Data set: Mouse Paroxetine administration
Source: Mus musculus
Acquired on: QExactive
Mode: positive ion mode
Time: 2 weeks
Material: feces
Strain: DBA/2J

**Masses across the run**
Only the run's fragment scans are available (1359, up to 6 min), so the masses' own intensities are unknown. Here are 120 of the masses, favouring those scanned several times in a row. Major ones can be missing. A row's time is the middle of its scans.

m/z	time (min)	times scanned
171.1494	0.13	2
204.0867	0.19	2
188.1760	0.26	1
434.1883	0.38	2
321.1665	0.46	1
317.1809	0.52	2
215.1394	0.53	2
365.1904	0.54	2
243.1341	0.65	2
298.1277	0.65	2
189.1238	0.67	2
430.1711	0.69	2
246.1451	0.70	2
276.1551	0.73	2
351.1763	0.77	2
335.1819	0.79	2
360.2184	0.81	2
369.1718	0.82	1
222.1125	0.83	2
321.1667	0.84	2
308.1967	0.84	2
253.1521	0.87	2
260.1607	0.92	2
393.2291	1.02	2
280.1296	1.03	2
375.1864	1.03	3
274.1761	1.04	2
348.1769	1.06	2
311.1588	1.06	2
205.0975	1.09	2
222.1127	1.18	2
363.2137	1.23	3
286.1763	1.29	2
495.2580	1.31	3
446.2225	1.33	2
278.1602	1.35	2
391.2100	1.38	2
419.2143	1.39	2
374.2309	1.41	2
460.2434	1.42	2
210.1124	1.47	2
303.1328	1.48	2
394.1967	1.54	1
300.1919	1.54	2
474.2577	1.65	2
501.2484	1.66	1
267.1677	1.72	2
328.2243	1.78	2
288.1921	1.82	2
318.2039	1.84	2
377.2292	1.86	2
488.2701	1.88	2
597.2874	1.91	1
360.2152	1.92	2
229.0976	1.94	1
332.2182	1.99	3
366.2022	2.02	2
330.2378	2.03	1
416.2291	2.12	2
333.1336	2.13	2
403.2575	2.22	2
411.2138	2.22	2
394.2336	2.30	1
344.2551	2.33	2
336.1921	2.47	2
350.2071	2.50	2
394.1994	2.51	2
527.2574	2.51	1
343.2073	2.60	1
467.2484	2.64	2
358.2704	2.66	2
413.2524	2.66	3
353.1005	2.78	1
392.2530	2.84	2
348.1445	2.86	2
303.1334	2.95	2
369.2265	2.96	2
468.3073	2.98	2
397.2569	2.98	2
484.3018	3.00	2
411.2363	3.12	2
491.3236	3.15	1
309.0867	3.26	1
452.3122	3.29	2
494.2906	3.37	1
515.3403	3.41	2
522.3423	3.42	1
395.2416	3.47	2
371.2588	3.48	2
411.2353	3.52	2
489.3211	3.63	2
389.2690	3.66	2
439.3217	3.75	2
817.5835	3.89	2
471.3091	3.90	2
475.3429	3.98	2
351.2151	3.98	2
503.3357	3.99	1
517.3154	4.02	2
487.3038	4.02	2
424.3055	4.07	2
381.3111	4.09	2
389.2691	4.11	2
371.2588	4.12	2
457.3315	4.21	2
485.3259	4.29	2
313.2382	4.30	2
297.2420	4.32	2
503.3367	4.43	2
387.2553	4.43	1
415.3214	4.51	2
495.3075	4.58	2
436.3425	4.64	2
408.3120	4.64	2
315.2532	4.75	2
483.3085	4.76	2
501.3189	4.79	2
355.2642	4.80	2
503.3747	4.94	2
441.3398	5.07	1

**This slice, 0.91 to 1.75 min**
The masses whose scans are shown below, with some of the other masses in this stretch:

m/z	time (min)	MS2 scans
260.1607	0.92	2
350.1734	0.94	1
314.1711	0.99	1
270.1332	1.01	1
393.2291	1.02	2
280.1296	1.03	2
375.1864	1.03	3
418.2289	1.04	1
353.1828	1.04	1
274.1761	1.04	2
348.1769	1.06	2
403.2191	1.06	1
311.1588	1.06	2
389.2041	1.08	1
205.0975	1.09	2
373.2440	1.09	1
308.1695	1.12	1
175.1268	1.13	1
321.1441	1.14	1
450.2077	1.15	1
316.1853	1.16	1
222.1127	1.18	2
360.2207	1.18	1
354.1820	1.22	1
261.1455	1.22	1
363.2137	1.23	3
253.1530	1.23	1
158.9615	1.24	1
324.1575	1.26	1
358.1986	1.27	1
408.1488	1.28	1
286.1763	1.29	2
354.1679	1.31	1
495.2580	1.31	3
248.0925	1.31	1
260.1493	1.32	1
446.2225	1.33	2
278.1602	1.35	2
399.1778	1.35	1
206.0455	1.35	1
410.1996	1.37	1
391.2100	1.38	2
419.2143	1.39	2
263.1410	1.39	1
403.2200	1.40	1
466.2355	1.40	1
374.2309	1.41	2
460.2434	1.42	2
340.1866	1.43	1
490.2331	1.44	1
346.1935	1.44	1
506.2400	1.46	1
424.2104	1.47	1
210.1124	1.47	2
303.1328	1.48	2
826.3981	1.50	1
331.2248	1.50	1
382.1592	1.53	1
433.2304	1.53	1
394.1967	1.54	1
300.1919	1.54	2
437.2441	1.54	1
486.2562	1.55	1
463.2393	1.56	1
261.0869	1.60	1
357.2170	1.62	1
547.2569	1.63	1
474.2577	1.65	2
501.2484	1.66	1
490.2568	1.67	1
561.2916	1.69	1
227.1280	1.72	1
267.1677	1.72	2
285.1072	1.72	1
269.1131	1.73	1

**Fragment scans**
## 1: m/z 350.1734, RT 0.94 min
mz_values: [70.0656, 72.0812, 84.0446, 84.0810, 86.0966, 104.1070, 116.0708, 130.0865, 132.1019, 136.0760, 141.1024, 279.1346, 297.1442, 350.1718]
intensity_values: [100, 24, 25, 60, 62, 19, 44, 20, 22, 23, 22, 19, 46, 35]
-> C17H24N3O5+; most likely C17H23N3O5 as [M+H]+. No structure assigned. (p = 0.98).
Peak formulas, by exact mass:
- m/z 350.1718 precursor
- m/z 297.1442 C14H21N2O5+ (C3H3N lost)
- m/z 279.1346 C14H19N2O4+ (C3H5NO lost)
- m/z 141.1024 C7H13N2O+
- m/z 136.0760 C8H10NO+
- m/z 132.1019 C6H14NO2+
- m/z 130.0865 C6H12NO2+
- m/z 116.0708 C5H10NO2+
- m/z 104.1070 C5H14NO+
- m/z 86.0966 C5H12N+
- m/z 84.0810 C5H10N+
- m/z 84.0446 C4H6NO+
- m/z 72.0812 C4H10N+
- m/z 70.0656 C4H8N+

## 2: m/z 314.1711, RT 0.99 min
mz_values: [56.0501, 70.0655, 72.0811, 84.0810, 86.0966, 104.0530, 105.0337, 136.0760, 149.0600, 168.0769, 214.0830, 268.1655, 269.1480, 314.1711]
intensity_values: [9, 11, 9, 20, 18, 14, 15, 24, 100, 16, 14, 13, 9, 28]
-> Best ion formula, uncertain: C14H24N3O5+. Another ion of the same compound would help confirm this. (p = 0.85).
Peak formulas, by exact mass:
- m/z 314.1711 precursor
- m/z 268.1655 C13H22N3O3+ (CH2O2 lost)
- m/z 214.0830 C8H12N3O4+ (C6H12O lost)
- m/z 168.0769 C7H10N3O2+ (C7H14O3 lost)
- m/z 149.0600 C9H9O2+ (C5H15N3O3 lost)
- m/z 136.0760 C8H10NO+ (C6H14N2O4 lost)
- m/z 105.0337 C7H5O+
- m/z 86.0966 C5H12N+
- m/z 84.0810 C5H10N+
- m/z 72.0811 C4H10N+
- m/z 70.0655 C4H8N+
- m/z 56.0501 C3H6N+

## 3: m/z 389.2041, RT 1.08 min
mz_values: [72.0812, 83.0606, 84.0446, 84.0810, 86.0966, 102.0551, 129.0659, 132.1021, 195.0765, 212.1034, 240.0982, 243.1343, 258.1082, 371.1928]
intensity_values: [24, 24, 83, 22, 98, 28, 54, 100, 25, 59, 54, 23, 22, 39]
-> C16H29N4O7+; most likely C16H28N4O7 as [M+H]+. No structure assigned. (p = 0.99).
Structure candidates for C16H28N4O7 [M+H]+, most likely first:
- Gln-Glu-Leu, CC(C)CC(NC(=O)C(CCC(=O)O)NC(=O)C(N)CCC(N)=O)C(=O)O, p=0.34
- Gln-Glu-Ile, CCC(C)C(NC(=O)C(CCC(=O)O)NC(=O)C(N)CCC(N)=O)C(=O)O, p=0.09
- Glu-Gln-Leu, CC(C)CC(NC(=O)C(CCC(N)=O)NC(=O)C(N)CCC(=O)O)C(=O)O, p=0.08
- something else, p=0.49
Peak formulas, by exact mass:
- m/z 371.1928 C16H27N4O6+ (H2O lost)
- m/z 258.1082 C10H16N3O5+ (C6H13NO2 lost)
- m/z 243.1343 C11H19N2O4+ (C5H10N2O3 lost)
- m/z 240.0982 C10H14N3O4+ (C6H15NO3 lost)
- m/z 212.1034 C9H14N3O3+ (C7H15NO4 lost)
- m/z 195.0765 C9H11N2O3+ (C7H18N2O4 lost)
- m/z 132.1021 C6H14NO2+
- m/z 129.0659 C5H9N2O2+
- m/z 102.0551 C4H8NO2+
- m/z 86.0966 C5H12N+
- m/z 84.0810 C5H10N+
- m/z 84.0446 C4H6NO+
- m/z 83.0606 C4H7N2+
- m/z 72.0812 C4H10N+

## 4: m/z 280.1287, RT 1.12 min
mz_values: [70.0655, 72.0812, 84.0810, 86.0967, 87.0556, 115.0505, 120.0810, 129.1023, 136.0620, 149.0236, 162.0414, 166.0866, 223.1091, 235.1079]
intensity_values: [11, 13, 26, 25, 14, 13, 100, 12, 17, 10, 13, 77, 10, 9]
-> C13H18N3O4+; most likely C13H17N3O4 as [M+H]+. No structure assigned. (p = 0.97). Class: Carboxylic acids and derivatives.
Structure candidates for C13H17N3O4 [M+H]+, most likely first:
- Gly-Gly-Phe, NCC(=O)NCC(=O)NC(Cc1ccccc1)C(=O)O, p=0.24
- something else, p=0.76
Peak formulas, by exact mass:
- m/z 235.1079 C12H15N2O3+ (CH3NO lost)
- m/z 223.1091 C11H15N2O3+ (C2H3NO lost)
- m/z 166.0866 C9H12NO2+ (C4H6N2O2 lost)
- m/z 149.0236 C8H5O3+ (C5H13N3O lost)
- m/z 115.0505 C4H7N2O2+ (C9H11NO2 lost)
- m/z 87.0556 C3H7N2O+ (C10H11NO3 lost)
- m/z 86.0967 C5H12N+ (C8H6N2O4 lost)
- m/z 84.0810 C5H10N+ (C8H8N2O4 lost)
- m/z 72.0812 C4H10N+
- m/z 70.0655 C4H8N+

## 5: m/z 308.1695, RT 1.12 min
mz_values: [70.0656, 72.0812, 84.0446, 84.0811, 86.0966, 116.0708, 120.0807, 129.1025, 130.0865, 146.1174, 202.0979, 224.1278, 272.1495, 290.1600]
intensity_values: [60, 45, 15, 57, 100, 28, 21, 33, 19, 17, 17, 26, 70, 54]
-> Best ion formula, uncertain: C13H26NO7+. (p = 0.52).
Peak formulas, by exact mass:
- m/z 290.1600 C13H24NO6+ (H2O lost)
- m/z 272.1495 C13H22NO5+ (2 H2O lost)
- m/z 224.1278 C12H18NO3+
- m/z 146.1174 C7H16NO2+ (C6H10O5 lost)
- m/z 130.0865 C6H12NO2+ (C7H14O5 lost)
- m/z 116.0708 C5H10NO2+ (C8H16O5 lost)
- m/z 86.0966 C5H12N+
- m/z 84.0811 C5H10N+
- m/z 84.0446 C4H6NO+
- m/z 72.0812 C4H10N+
- m/z 70.0656 C4H8N+

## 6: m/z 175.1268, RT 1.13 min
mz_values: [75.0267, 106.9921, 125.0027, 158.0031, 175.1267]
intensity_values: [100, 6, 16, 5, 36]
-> C8H19N2S+; most likely C8H18N2S as [M+H]+. No structure assigned. (p = 0.72).
Structure candidates for C8H18N2S [M+H]+, most likely first:
- N-(2-methylsulfanylethyl)piperidin-4-amine, CSCCNC1CCNCC1, p=0.39
- something else, p=0.61
Peak formulas, by exact mass:
- m/z 175.1267 precursor
- m/z 75.0267 C3H7S+ (C5H12N2 lost)

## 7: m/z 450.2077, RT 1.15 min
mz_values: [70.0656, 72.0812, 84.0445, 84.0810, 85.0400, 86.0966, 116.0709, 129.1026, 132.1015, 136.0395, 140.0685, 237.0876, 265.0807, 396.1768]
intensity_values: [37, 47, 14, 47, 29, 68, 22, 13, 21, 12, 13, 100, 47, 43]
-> Neutral losses: 3 H2O to 396.1768. By mass alone: 116.0709 C5H10NO2+, 86.0966 C5H12N+, 85.0400 C3H5N2O+, 84.0810 C5H10N+, 84.0445 C4H6NO+, 72.0812 C4H10N+, 70.0656 C4H8N+.

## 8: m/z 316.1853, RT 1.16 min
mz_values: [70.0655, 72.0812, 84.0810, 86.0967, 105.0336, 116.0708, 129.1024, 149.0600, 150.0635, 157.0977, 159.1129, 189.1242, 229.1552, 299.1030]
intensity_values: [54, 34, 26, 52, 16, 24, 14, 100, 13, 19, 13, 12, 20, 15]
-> Tentatively Ser-Pro-Ile, CCC(C)C(NC(=O)C1CCCN1C(=O)C(N)CO)C(=O)O or a related isomer (C14H25N3O5, [M+H]+). (p = 0.51).
Structure candidates for C14H25N3O5 [M+H]+, most likely first:
- Ser-Pro-Ile, CCC(C)C(NC(=O)C1CCCN1C(=O)C(N)CO)C(=O)O, p=0.14
- something else, p=0.86
Peak formulas, by exact mass:
- m/z 229.1552 C11H21N2O3+ (C3H5NO2 lost)
- m/z 189.1242 C8H17N2O3+ (C6H9NO2 lost)
- m/z 159.1129 C7H15N2O2+ (C7H11NO3 lost)
- m/z 157.0977 C7H13N2O2+ (C7H13NO3 lost)
- m/z 149.0600 C9H9O2+
- m/z 116.0708 C5H10NO2+
- m/z 105.0336 C7H5O+
- m/z 86.0967 C5H12N+
- m/z 84.0810 C5H10N+
- m/z 72.0812 C4H10N+
- m/z 70.0655 C4H8N+

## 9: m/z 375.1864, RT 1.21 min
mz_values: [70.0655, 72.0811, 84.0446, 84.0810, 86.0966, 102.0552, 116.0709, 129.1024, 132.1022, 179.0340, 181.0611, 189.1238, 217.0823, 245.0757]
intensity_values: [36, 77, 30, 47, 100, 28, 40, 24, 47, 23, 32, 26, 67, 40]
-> C15H27N4O7+; most likely C15H26N4O7 as [M+H]+. No structure assigned. (p = 0.91).
Peak formulas, by exact mass:
- m/z 245.0757 C9H13N2O6+ (C6H14N2O lost)
- m/z 217.0823 C8H13N2O5+ (C7H14N2O2 lost)
- m/z 189.1238 C8H17N2O3+ (C7H10N2O4 lost)
- m/z 181.0611 C8H9N2O3+ (C7H18N2O4 lost)
- m/z 179.0340 C9H7O4+
- m/z 132.1022 C6H14NO2+
- m/z 116.0709 C5H10NO2+
- m/z 102.0552 C4H8NO2+
- m/z 86.0966 C5H12N+
- m/z 84.0810 C5H10N+
- m/z 84.0446 C4H6NO+
- m/z 72.0811 C4H10N+
- m/z 70.0655 C4H8N+

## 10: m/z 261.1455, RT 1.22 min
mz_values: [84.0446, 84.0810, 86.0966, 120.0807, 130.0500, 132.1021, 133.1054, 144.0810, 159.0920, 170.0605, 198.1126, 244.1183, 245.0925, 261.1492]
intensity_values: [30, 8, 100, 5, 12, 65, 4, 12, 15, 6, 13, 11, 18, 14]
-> Formula C11H20N2O5, ion [M+H]+. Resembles gamma-Glutamylleucine (CC(C)CC(N=C(O)CCC(N)C(=O)O)C(=O)O) but not peak for peak; possibly an isomer.
Peak formulas, by exact mass:
- m/z 244.1183 C11H18NO5+ (NH3 lost)
- m/z 198.1126 C10H16NO3+ (CH5NO2 lost)
- m/z 132.1021 C6H14NO2+ (C5H7NO3 lost)
- m/z 130.0500 C5H8NO3+ (C6H13NO2 lost)
- m/z 86.0966 C5H12N+ (C6H9NO5 lost)
- m/z 84.0446 C4H6NO+ (C7H15NO4 lost)

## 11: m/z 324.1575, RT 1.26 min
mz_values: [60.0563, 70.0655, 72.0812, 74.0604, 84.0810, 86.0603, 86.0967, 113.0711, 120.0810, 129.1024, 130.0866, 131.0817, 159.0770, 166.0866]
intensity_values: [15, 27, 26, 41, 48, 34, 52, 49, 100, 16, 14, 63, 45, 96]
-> The ion is C15H22N3O5+. Possibly formed in the source. (p = 1.00).
Peak formulas, by exact mass:
- m/z 166.0866 C9H12NO2+ (C6H10N2O3 lost)
- m/z 159.0770 C6H11N2O3+ (C9H11NO2 lost)
- m/z 131.0817 C5H11N2O2+ (C10H11NO3 lost)
- m/z 130.0866 C6H12NO2+ (C9H10N2O3 lost)
- m/z 113.0711 C5H9N2O+
- m/z 86.0967 C5H12N+
- m/z 86.0603 C4H8NO+
- m/z 84.0810 C5H10N+
- m/z 74.0604 C3H8NO+
- m/z 72.0812 C4H10N+
- m/z 70.0655 C4H8N+

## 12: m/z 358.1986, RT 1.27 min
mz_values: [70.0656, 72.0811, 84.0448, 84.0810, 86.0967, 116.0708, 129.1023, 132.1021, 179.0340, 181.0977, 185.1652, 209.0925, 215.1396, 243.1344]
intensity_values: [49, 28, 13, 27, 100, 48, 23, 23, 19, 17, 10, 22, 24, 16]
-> C16H28N3O6+; most likely C16H27N3O6 as [M+H]+. No structure assigned. (p = 0.96). Class: Carboxylic acids and derivatives.
Structure candidates for C16H27N3O6 [M+H]+, most likely first:
- Pro-Glu-Ile, CCC(C)C(NC(=O)C(CCC(=O)O)NC(=O)C1CCCN1)C(=O)O, p=0.12
- Glu-Ile-Pro, CCC(C)C(NC(=O)C(N)CCC(=O)O)C(=O)N1CCCC1C(=O)O, p=0.03
- something else, p=0.85
Peak formulas, by exact mass:
- m/z 243.1344 C11H19N2O4+ (C5H9NO2 lost)
- m/z 215.1396 C10H19N2O3+ (C6H9NO3 lost)
- m/z 209.0925 C10H13N2O3+ (C6H15NO3 lost)
- m/z 185.1652 C10H21N2O+ (C6H7NO5 lost)
- m/z 181.0977 C9H13N2O2+ (C7H15NO4 lost)
- m/z 179.0340 C9H7O4+
- m/z 132.1021 C6H14NO2+
- m/z 116.0708 C5H10NO2+
- m/z 86.0967 C5H12N+
- m/z 84.0810 C5H10N+
- m/z 84.0448 C4H6NO+
- m/z 72.0811 C4H10N+
- m/z 70.0656 C4H8N+

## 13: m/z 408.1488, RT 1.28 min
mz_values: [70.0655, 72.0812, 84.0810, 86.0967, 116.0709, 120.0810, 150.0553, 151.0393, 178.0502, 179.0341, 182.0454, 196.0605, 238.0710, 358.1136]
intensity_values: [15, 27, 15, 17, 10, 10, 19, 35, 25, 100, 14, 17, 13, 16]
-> C16H26NO11+; most likely C16H25NO11 as [M+H]+. No structure assigned. (p = 0.87).
Structure candidates for C16H25NO11 [M+H]+, most likely first:
- COC1(C(=O)O)CC(O)C(NC(C)=O)C(C(OC(C)=O)C(O)COC(C)=O)O1 (in silico), p=0.08
- COC1(C(=O)O)CC(OC(C)=O)C(NC(C)=O)C(C(O)C(O)COC(C)=O)O1, p=0.04
- something else, p=0.88
Peak formulas, by exact mass:
- m/z 358.1136 C15H20NO9+
- m/z 196.0605 C9H10NO4+
- m/z 182.0454 C8H8NO4+
- m/z 179.0341 C9H7O4+
- m/z 178.0502 C9H8NO3+
- m/z 151.0393 C8H7O3+
- m/z 150.0553 C8H8NO2+
- m/z 116.0709 C5H10NO2+
- m/z 86.0967 C5H12N+
- m/z 84.0810 C5H10N+
- m/z 72.0812 C4H10N+
- m/z 70.0655 C4H8N+

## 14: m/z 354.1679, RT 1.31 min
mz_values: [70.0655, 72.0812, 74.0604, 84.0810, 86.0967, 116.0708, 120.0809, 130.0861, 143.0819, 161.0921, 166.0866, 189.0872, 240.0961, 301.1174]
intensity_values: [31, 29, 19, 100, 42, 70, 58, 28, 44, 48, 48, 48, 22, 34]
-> [M+H]+ of C16H23N3O6; probably Ser-Thr-Phe, CC(O)C(NC(=O)C(N)CO)C(=O)NC(Cc1ccccc1)C(=O)O or a near isomer. (p = 0.72).
Peak formulas, by exact mass:
- m/z 301.1174 C16H17N2O4+ (2 H2O + NH3 lost)
- m/z 189.0872 C7H13N2O4+ (C9H11NO2 lost)
- m/z 166.0866 C9H12NO2+ (C7H12N2O4 lost)
- m/z 161.0921 C6H13N2O3+ (C10H11NO3 lost)
- m/z 143.0819 C6H11N2O2+
- m/z 130.0861 C6H12NO2+
- m/z 116.0708 C5H10NO2+
- m/z 86.0967 C5H12N+
- m/z 84.0810 C5H10N+
- m/z 74.0604 C3H8NO+
- m/z 72.0812 C4H10N+
- m/z 70.0655 C4H8N+

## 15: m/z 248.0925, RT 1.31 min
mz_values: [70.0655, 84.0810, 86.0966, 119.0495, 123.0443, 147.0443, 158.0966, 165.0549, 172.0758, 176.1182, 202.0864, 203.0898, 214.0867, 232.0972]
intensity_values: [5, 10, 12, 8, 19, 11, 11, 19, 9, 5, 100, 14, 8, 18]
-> C13H14NO4+; most likely C13H13NO4 as [M+H]+. No structure assigned. (p = 0.83).
Structure candidates for C13H13NO4 [M+H]+, most likely first:
- 2-(but-2-ynoylamino)-3-(4-hydroxyphenyl)propanoic acid, CC#CC(=O)NC(Cc1ccc(O)cc1)C(=O)O, p=0.40
- something else, p=0.60
Peak formulas, by exact mass:
- m/z 202.0864 C12H12NO2+ (CH2O2 lost)
- m/z 172.0758 C11H10NO+ (C2H4O3 lost)
- m/z 165.0549 C9H9O3+ (C4H5NO lost)
- m/z 158.0966 C11H12N+ (C2H2O4 lost)
- m/z 147.0443 C9H7O2+ (C4H7NO2 lost)
- m/z 123.0443 C7H7O2+ (C6H7NO2 lost)
- m/z 119.0495 C8H7O+ (C5H7NO3 lost)
- m/z 84.0810 C5H10N+ (C8H4O4 lost)
- m/z 70.0655 C4H8N+ (C9H6O4 lost)

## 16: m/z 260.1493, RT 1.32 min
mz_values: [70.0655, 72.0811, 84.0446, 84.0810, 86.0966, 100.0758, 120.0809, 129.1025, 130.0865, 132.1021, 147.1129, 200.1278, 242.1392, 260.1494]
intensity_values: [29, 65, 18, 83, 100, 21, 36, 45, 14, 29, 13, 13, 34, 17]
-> The ion is C12H22NO5+. (p = 0.94).
Peak formulas, by exact mass:
- m/z 260.1494 precursor
- m/z 242.1392 C12H20NO4+ (H2O lost)
- m/z 200.1278 C10H18NO3+ (C2H4O2 lost)
- m/z 132.1021 C6H14NO2+ (C6H8O3 lost)
- m/z 130.0865 C6H12NO2+ (C6H10O3 lost)
- m/z 100.0758 C5H10NO+ (C7H12O4 lost)
- m/z 86.0966 C5H12N+ (C7H10O5 lost)
- m/z 84.0810 C5H10N+ (C7H12O5 lost)
- m/z 84.0446 C4H6NO+ (C8H16O4 lost)
- m/z 72.0811 C4H10N+ (C8H12O5 lost)
- m/z 70.0655 C4H8N+ (C8H14O5 lost)

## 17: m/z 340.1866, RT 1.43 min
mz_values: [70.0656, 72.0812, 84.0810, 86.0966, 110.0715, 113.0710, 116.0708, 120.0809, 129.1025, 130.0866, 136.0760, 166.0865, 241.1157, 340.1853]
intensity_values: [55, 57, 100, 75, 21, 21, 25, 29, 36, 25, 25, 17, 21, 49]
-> C14H27N3NaO5+; most likely C14H27N3O5 as [M+Na]+. No structure assigned. Another ion of the same compound would help confirm this. (p = 0.74).
Peak formulas, by exact mass:
- m/z 340.1853 precursor
- m/z 241.1157 C9H18N2NaO4+ (C5H9NO lost)
- m/z 166.0865 C9H12NO2+
- m/z 136.0760 C8H10NO+
- m/z 130.0866 C6H12NO2+
- m/z 116.0708 C5H10NO2+
- m/z 113.0710 C5H9N2O+
- m/z 110.0715 C5H8N3+
- m/z 86.0966 C5H12N+
- m/z 84.0810 C5H10N+
- m/z 72.0812 C4H10N+
- m/z 70.0656 C4H8N+

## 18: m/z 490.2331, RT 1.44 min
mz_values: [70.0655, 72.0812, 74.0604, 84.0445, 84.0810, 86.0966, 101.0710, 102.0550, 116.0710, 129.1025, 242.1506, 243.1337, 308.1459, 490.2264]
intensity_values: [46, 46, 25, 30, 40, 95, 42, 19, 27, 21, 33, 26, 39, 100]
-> By mass alone: 116.0710 C5H10NO2+, 102.0550 C4H8NO2+, 101.0710 C4H9N2O+, 86.0966 C5H12N+, 84.0810 C5H10N+, 84.0445 C4H6NO+, 74.0604 C3H8NO+, 72.0812 C4H10N+, 70.0655 C4H8N+. Tentative formulas, best first: C28H32N3O5+, score 0.24; C20H36N5O7S+, score 0.13.

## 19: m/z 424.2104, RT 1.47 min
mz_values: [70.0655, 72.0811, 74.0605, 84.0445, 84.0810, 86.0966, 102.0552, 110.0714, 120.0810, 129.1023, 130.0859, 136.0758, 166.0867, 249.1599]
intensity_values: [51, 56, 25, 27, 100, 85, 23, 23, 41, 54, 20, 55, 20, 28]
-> By mass alone: 102.0552 C4H8NO2+, 86.0966 C5H12N+, 84.0810 C5H10N+, 84.0445 C4H6NO+, 74.0605 C3H8NO+, 72.0811 C4H10N+, 70.0655 C4H8N+.

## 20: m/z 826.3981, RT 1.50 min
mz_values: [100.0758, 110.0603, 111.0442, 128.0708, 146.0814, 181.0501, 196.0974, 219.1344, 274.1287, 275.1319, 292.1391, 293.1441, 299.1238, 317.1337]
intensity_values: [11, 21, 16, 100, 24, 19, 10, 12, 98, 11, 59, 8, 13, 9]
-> By mass alone: 146.0814 C6H12NO3+.

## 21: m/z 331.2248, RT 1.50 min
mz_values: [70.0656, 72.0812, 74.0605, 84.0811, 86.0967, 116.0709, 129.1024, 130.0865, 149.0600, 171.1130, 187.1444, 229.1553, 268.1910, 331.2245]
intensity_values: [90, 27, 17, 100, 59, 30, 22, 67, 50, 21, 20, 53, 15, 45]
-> C16H31N2O5+; most likely C16H30N2O5 as [M+H]+. No structure assigned. (p = 0.73).
Peak formulas, by exact mass:
- m/z 331.2245 precursor
- m/z 268.1910 C15H26NO3+ (CH5NO2 lost)
- m/z 229.1553 C11H21N2O3+ (C5H10O2 lost)
- m/z 187.1444 C9H19N2O2+ (C7H12O3 lost)
- m/z 171.1130 C8H15N2O2+ (C8H16O3 lost)
- m/z 149.0600 C9H9O2+
- m/z 130.0865 C6H12NO2+
- m/z 116.0709 C5H10NO2+
- m/z 86.0967 C5H12N+
- m/z 84.0811 C5H10N+
- m/z 74.0605 C3H8NO+
- m/z 72.0812 C4H10N+
- m/z 70.0656 C4H8N+

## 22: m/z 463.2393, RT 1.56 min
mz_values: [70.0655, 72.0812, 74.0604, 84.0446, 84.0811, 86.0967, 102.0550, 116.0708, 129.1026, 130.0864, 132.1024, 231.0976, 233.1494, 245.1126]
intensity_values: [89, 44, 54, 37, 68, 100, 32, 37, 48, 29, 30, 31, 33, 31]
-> C19H35N4O9+; most likely C19H34N4O9 as [M+H]+. No structure assigned. (p = 0.89).
Structure candidates for C19H34N4O9 [M+H]+, most likely first:
- CC(C)CC(NC(=O)C(CCC(=O)O)NC(=O)C(N)C(C)O)C(=O)NC(C(=O)O)C(C)O (in silico), p=0.08
- CCC(C)C(NC(=O)C(CCC(=O)O)NC(=O)C(N)C(C)O)C(=O)NC(C(=O)O)C(C)O (in silico), p=0.04
- something else, p=0.88
Peak formulas, by exact mass:
- m/z 245.1126 C10H17N2O5+
- m/z 233.1494 C10H21N2O4+
- m/z 231.0976 C9H15N2O5+
- m/z 132.1024 C6H14NO2+
- m/z 130.0864 C6H12NO2+
- m/z 116.0708 C5H10NO2+
- m/z 102.0550 C4H8NO2+
- m/z 86.0967 C5H12N+
- m/z 84.0811 C5H10N+
- m/z 84.0446 C4H6NO+
- m/z 74.0604 C3H8NO+
- m/z 72.0812 C4H10N+
- m/z 70.0655 C4H8N+

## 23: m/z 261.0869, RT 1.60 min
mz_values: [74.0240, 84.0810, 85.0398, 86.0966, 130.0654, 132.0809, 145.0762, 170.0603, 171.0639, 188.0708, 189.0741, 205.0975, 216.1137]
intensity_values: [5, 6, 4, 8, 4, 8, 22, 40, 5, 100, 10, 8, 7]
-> Tentatively O=C(O)C1Cc2c([nH]c3ccccc23)C(C(=O)O)N1 (C13H12N2O4, [M+H]+). (p = 0.70).
Structure candidates for C13H12N2O4 [M+H]+, most likely first:
- O=C(O)C1Cc2c([nH]c3ccccc23)C(C(=O)O)N1, p=0.70
- something else, p=0.30
Peak formulas, by exact mass:
- m/z 205.0975 C11H13N2O2+ (C2O2 lost)
- m/z 188.0708 C11H10NO2+ (C2H3NO2 lost)
- m/z 170.0603 C11H8NO+ (C2H5NO3 lost)
- m/z 145.0762 C9H9N2+ (C4H4O4 lost)
- m/z 132.0809 C9H10N+ (C4H3NO4 lost)
- m/z 130.0654 C9H8N+ (C4H5NO4 lost)
- m/z 85.0398 C3H5N2O+ (C10H8O3 lost)
- m/z 74.0240 C2H4NO2+ (C11H9NO2 lost)

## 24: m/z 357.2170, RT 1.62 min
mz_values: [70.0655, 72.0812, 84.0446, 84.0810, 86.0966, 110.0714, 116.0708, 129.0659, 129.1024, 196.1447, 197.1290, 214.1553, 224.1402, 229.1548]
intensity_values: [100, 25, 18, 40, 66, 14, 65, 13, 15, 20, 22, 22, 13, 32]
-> Tentative formulas, best first: C21H29N2O3+, score 0.55. Top candidate: [M+H]+ of C21H28N2O3. Under C21H29N2O3+: fragment formulas: 229.1548 C11H21N2O3+, 197.1290 C10H17N2O2+, 129.0659 C5H9N2O2+, 116.0708 C5H10NO2+, 86.0966 C5H12N+, 84.0810 C5H10N+, 84.0446 C4H6NO+, 72.0812 C4H10N+, 70.0655 C4H8N+.

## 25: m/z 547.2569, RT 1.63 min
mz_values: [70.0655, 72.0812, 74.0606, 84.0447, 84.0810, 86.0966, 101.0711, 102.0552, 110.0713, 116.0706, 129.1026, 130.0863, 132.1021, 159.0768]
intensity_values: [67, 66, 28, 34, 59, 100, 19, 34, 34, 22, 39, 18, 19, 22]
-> Tentative formulas, best first: C33H36N2NaO4+, score 0.51. Top candidate: [M+Na]+ of C33H36N2O4. Under C33H36N2NaO4+: assigned ions: 159.0768 C6H11N2O3+, 132.1021 C6H14NO2+, 130.0863 C6H12NO2+, 116.0706 C5H10NO2+, 102.0552 C4H8NO2+, 101.0711 C4H9N2O+, 86.0966 C5H12N+, 84.0810 C5H10N+, 84.0447 C4H6NO+, 74.0606 C3H8NO+, 72.0812 C4H10N+, 70.0655 C4H8N+.

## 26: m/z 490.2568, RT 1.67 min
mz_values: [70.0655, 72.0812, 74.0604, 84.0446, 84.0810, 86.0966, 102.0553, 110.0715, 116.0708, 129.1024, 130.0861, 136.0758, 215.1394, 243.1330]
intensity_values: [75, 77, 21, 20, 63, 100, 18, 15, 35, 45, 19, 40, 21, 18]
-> By mass alone: 116.0708 C5H10NO2+, 102.0553 C4H8NO2+, 86.0966 C5H12N+, 84.0810 C5H10N+, 84.0446 C4H6NO+, 74.0604 C3H8NO+, 72.0812 C4H10N+, 70.0655 C4H8N+.

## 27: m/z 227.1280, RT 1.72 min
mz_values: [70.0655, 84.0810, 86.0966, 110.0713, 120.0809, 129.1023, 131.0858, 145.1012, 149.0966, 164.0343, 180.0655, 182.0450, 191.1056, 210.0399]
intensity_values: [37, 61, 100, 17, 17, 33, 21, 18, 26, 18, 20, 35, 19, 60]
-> By mass alone: 149.0966 C10H13O+, 86.0966 C5H12N+, 84.0810 C5H10N+, 70.0655 C4H8N+.

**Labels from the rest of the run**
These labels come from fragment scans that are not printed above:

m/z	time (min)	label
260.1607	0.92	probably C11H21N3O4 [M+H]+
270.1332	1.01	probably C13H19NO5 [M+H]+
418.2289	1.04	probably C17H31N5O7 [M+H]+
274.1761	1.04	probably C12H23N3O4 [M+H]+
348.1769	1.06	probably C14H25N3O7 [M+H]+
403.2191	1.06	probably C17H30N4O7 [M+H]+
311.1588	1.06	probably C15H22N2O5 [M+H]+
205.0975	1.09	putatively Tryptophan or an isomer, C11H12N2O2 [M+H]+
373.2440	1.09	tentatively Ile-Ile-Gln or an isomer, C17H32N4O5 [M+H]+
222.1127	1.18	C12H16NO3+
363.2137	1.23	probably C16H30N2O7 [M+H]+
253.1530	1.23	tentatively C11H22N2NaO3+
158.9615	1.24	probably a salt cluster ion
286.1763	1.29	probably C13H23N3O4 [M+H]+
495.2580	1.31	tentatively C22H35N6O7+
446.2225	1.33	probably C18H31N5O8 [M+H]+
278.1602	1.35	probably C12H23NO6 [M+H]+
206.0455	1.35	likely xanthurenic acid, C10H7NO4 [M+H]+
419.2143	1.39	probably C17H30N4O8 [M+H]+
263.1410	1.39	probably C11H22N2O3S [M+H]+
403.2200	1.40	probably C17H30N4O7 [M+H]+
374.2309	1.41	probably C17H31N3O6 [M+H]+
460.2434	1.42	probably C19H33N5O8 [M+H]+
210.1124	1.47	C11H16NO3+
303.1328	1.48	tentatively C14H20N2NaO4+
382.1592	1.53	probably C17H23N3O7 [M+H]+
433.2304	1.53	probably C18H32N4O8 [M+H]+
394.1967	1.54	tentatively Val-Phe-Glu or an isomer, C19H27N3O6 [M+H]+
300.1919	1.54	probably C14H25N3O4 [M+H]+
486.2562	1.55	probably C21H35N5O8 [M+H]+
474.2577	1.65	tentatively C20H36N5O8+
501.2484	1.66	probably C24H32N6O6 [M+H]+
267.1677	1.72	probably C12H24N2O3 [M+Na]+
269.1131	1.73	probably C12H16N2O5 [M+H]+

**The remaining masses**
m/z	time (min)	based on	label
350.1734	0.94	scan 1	probably C17H23N3O5 [M+H]+
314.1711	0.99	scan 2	tentatively C14H24N3O5+
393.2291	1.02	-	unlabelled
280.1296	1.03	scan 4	probably C13H17N3O4 [M+H]+
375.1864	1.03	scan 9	probably C15H26N4O7 [M+H]+
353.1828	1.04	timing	probably [M+H-2H2O]+ of the molecule that gives 389.2041 (C16H28N4O7)
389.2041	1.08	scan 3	probably C16H28N4O7 [M+H]+
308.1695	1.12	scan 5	tentatively C13H26NO7+
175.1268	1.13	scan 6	probably C8H18N2S [M+H]+
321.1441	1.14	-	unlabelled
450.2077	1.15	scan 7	unlabelled
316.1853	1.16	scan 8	tentatively Ser-Pro-Ile or an isomer, C14H25N3O5 [M+H]+
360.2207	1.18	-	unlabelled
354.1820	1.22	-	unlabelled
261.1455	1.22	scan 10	tentatively gamma-Glutamylleucine or an isomer, C11H20N2O5 [M+H]+
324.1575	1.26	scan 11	C15H22N3O5+
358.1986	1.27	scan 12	probably C16H27N3O6 [M+H]+
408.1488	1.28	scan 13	probably C16H25NO11 [M+H]+
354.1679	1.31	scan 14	likely Ser-Thr-Phe or an isomer, C16H23N3O6 [M+H]+
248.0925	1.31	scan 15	probably C13H13NO4 [M+H]+
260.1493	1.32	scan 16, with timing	probably [M+H-H2O]+ of the molecule that gives 278.1602 (C12H23NO6)
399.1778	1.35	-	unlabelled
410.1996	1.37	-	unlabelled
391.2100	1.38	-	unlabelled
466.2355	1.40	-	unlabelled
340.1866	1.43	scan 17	probably C14H27N3O5 [M+Na]+
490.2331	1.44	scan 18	unlabelled
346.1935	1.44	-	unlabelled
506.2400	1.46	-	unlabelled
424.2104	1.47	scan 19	unlabelled
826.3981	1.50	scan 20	unlabelled
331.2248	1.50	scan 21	probably C16H30N2O5 [M+H]+
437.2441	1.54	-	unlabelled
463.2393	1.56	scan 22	probably C19H34N4O9 [M+H]+
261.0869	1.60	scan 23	tentatively O=C(O)C1Cc2c([nH]c3ccccc23)C(C(=O)O)N1, C13H12N2O4 [M+H]+
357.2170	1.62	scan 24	unlabelled
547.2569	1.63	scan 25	unlabelled
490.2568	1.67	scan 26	unlabelled
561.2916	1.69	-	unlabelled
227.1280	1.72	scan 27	unlabelled
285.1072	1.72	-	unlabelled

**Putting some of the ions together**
- At 1.08 min, 2 masses probably come from one molecule, C16H28N4O7: 389.2041 [M+H]+ and 353.1828 [M+H-2H2O]+.
- At 1.35 min, 2 masses probably come from one molecule, C12H23NO6: 278.1602 [M+H]+ and 260.1493 [M+H-H2O]+.